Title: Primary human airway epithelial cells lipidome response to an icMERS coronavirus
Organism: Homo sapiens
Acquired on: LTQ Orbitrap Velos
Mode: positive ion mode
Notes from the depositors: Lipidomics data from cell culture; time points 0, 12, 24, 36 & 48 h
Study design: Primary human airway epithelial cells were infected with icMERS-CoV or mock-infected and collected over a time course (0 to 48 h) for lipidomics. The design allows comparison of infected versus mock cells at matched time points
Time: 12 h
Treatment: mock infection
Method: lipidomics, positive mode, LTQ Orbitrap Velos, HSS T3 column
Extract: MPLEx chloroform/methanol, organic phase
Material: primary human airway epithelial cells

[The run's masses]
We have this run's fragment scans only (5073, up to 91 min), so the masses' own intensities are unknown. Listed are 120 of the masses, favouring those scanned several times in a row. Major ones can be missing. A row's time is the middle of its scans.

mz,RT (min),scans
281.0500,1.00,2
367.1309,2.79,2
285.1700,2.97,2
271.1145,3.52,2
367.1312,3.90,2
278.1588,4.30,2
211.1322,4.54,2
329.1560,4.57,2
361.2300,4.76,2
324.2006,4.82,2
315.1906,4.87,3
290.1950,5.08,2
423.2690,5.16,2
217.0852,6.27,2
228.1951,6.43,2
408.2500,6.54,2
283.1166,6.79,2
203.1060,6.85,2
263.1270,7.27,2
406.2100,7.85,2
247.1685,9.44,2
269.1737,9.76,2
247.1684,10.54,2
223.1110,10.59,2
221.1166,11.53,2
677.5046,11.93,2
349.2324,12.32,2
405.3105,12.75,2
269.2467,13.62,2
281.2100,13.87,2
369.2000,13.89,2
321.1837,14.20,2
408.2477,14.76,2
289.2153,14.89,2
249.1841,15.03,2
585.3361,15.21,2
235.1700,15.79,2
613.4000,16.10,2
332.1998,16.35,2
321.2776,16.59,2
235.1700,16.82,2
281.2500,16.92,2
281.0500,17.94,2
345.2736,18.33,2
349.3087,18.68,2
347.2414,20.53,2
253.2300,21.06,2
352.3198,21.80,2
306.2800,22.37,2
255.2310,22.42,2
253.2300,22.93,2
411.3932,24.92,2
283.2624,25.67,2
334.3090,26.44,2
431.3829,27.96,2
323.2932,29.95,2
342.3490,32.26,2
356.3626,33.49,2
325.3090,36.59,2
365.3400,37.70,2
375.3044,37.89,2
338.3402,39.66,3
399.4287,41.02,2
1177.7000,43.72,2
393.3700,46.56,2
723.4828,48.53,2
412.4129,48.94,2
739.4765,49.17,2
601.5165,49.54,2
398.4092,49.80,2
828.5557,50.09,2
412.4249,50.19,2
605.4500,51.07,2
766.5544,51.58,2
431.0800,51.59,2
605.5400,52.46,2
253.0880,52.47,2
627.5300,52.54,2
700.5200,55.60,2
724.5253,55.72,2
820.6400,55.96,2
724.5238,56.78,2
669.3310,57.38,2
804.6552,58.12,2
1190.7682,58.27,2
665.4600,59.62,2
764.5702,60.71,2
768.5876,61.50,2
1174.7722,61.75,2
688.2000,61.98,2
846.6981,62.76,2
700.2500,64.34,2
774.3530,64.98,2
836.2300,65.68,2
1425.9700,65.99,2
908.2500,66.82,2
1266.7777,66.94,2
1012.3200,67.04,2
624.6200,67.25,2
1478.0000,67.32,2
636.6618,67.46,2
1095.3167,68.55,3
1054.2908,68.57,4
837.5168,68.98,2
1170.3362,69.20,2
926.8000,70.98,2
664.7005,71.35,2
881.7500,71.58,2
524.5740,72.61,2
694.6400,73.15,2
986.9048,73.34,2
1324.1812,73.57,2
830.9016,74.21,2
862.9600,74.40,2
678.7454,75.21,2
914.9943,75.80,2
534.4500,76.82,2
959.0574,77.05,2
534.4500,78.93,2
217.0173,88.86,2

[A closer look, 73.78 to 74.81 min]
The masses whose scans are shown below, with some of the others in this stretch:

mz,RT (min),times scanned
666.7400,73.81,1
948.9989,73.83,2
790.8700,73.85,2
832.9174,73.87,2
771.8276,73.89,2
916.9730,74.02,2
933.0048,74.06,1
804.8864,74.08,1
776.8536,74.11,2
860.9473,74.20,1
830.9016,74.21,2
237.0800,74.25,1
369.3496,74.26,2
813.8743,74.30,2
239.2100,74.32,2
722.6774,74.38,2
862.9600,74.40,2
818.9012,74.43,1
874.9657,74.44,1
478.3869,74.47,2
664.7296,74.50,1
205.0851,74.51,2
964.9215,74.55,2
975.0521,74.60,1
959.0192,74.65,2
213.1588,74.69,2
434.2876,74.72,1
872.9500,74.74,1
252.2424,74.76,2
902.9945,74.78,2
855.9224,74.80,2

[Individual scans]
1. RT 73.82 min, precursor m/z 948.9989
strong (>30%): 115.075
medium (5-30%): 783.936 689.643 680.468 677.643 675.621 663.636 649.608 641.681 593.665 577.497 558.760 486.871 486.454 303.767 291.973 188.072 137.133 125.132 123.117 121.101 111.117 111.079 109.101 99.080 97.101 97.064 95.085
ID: Low-mass fragments fit 137.133 C10H17+, 125.132 C9H17+, 123.117 C9H15+, 121.101 C9H13+, 115.075 C6H11O2+, 111.117 C8H15+, 109.101 C8H13+, 97.101 C7H13+, 95.085 C7H11+.

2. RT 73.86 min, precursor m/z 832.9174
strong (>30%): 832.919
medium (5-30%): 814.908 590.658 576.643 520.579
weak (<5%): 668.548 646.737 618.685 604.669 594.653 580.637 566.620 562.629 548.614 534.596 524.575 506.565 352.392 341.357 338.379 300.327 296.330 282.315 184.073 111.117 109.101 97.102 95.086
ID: Losses from the precursor: H2O to 814.908. Low-mass fragments fit 111.117 C8H15+, 109.101 C8H13+, 97.102 C7H13+.

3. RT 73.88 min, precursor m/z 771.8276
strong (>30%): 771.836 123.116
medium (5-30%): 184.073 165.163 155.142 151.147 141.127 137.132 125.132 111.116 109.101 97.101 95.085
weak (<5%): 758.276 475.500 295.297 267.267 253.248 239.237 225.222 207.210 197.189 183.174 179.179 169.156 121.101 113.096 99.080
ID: Low-mass fragments fit 165.163 C12H21+, 151.147 C11H19+, 141.127 C9H17O+, 137.132 C10H17+, 125.132 C9H17+, 123.116 C9H15+, 121.101 C9H13+, 113.096 C7H13O+, 111.116 C8H15+, 109.101 C8H13+, 99.080 C6H11O+, 97.101 C7H13+, 95.085 C7H11+.

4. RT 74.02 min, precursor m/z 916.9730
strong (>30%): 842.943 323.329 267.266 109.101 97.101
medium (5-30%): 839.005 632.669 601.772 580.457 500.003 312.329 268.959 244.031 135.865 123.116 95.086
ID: Tentative composition C62H126NO2+. (p = 0.56).
Fragment ions:
  m/z 95.086 C7H11+
  m/z 97.101 C7H13+
  m/z 109.101 C8H13+
  m/z 123.116 C9H15+
  m/z 267.266 C18H35O+
  m/z 323.329 C22H43O+
  m/z 632.669 C43H86NO+
  m/z 842.943 C59H120N+

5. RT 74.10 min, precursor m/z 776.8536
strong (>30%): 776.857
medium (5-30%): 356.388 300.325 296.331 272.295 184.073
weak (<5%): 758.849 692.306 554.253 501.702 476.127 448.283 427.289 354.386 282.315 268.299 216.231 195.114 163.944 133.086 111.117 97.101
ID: Low-mass fragments fit 133.086 C6H13O3+, 111.117 C8H15+, 97.101 C7H13+.

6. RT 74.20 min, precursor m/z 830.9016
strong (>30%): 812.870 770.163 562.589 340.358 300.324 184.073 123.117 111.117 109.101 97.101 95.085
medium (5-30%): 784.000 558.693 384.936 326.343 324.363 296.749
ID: Low-mass fragments fit 123.117 C9H15+, 111.117 C8H15+, 109.101 C8H13+, 97.101 C7H13+, 95.085 C7H11+.

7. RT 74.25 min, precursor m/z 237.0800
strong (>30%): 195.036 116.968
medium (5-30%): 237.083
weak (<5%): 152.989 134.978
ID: Likely inorganic or metal-containing ion. (p = 0.93)

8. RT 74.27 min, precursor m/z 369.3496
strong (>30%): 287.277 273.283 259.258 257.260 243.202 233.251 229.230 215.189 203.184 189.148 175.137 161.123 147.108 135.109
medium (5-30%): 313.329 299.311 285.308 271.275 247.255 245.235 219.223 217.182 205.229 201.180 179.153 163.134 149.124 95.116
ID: Composition C27H45+; not identified further. A better scan would help confirm this. Much of the strong signal is not assigned to this ion.

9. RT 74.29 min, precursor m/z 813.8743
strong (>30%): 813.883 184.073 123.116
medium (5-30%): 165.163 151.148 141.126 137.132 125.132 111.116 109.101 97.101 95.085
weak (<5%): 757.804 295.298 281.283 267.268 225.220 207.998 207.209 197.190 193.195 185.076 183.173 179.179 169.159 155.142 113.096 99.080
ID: Low-mass fragments fit 169.159 C11H21O+, 165.163 C12H21+, 151.148 C11H19+, 137.132 C10H17+, 125.132 C9H17+, 123.116 C9H15+, 111.116 C8H15+, 109.101 C8H13+, 99.080 C6H11O+, 97.101 C7H13+, 95.085 C7H11+.

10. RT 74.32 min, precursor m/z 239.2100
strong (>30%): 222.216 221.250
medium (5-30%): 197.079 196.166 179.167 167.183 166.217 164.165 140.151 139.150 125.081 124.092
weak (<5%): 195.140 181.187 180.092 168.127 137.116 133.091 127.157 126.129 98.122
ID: Composition C14H27N2O+; not identified further. A better scan would help confirm this. Much of the strong signal is not assigned to this ion.

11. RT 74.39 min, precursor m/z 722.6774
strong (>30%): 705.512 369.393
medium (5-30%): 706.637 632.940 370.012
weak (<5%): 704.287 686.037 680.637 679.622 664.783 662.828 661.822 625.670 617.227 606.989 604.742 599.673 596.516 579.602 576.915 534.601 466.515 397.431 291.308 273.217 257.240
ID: Tentative composition C49H88NO2+. A better scan would help confirm this.

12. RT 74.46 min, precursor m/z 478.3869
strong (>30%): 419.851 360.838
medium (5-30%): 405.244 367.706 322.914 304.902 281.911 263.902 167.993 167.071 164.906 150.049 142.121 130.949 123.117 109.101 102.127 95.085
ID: Low-mass fragments fit 123.117 C9H15+, 109.101 C8H13+, 102.127 C6H16N+, 95.085 C7H11+.

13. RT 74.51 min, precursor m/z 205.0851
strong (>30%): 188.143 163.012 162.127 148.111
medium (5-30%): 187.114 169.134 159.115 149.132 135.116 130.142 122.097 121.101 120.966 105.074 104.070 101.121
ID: Low-mass fragments fit 121.101 C9H13+.

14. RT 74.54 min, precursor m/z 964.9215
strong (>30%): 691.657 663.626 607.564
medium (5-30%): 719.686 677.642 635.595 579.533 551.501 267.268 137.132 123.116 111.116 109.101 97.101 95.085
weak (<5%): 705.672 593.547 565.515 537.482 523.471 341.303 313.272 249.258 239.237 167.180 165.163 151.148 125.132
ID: Lipid: TG 58:0 (C61H118O6, [M+NH4]+).
Fragment ions:
  m/z 95.085 C7H11+
  m/z 97.101 C7H13+
  m/z 109.101 C8H13+
  m/z 111.116 C8H15+
  m/z 123.116 C9H15+
  m/z 137.132 C10H17+
  m/z 239.237 C16H31O+
  m/z 267.268 C18H35O+
  m/z 551.501 C35H67O4+
  m/z 565.515 C36H69O4+
  m/z 579.533 C37H71O4+
  m/z 607.564 C39H75O4+
  m/z 635.595 C41H79O4+
  m/z 663.626 C43H83O4+
  m/z 677.642 C44H85O4+
  m/z 691.657 C45H87O4+
  m/z 705.672 C46H89O4+
  m/z 719.686 C47H91O4+

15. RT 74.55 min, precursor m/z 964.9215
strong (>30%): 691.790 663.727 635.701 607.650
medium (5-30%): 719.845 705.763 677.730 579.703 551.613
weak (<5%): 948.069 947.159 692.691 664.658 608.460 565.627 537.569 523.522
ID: Tentative composition C61H122NO6+.

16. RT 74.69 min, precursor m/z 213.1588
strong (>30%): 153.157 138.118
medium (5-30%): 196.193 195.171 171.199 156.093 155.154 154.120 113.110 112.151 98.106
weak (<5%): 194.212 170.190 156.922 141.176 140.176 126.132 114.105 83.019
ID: Composition C11H21N2O2+; not identified further. A better scan would help confirm this. Much of the strong signal is not assigned to this ion.

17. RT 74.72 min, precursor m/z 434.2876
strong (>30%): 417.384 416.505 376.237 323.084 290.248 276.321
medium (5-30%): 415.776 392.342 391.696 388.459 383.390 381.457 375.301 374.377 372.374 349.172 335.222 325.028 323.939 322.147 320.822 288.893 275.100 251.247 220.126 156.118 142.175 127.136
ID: Tentative composition C25H40NO5+. Much of the strong signal is not assigned to this ion.

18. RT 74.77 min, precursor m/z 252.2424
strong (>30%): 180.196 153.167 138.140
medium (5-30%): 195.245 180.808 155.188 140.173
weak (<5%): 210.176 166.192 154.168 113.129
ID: Composition C15H30N3+; not identified further. A better scan would help confirm this. Much of the strong signal is not assigned to this ion.

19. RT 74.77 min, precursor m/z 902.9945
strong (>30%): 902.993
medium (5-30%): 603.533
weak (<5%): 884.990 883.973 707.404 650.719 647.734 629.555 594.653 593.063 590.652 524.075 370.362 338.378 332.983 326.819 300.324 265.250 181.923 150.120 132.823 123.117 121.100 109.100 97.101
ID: Low-mass fragments fit 123.117 C9H15+, 121.100 C9H13+, 97.101 C7H13+.

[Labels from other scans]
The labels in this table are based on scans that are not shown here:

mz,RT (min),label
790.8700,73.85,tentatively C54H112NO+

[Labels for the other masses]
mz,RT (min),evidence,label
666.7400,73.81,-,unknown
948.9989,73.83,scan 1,unknown
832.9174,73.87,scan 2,unknown
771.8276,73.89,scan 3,unknown
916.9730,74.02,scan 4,tentatively C62H126NO2+
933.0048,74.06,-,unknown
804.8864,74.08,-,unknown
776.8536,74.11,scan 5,unknown
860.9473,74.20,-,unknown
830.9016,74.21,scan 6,unknown
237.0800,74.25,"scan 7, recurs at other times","probably an inorganic or metal-containing ion (perhaps background, or a peak's tail)"
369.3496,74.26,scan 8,probably C27H45+ (the spectrum may be mixed)
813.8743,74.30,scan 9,unknown
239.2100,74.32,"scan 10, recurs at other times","probably C14H27N2O+ (the spectrum may be mixed) (perhaps background, or a peak's tail)"
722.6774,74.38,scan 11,tentatively C49H88NO2+
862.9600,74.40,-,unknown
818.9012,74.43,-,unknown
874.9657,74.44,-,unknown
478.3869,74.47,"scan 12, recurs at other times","unknown (perhaps background, or a peak's tail)"
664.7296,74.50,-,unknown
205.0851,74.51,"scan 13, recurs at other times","unknown (perhaps background, or a peak's tail)"
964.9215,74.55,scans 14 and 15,"TG 58:0, C61H118O6 [M+NH4]+"
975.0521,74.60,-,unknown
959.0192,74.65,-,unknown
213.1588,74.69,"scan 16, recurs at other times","probably C11H21N2O2+ (the spectrum may be mixed) (perhaps background, or a peak's tail)"
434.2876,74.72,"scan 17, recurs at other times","tentatively C25H40NO5+ (the spectrum may be mixed) (perhaps background, or a peak's tail)"
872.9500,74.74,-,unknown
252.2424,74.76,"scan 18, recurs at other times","probably C15H30N3+ (the spectrum may be mixed) (perhaps background, or a peak's tail)"
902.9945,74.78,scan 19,unknown
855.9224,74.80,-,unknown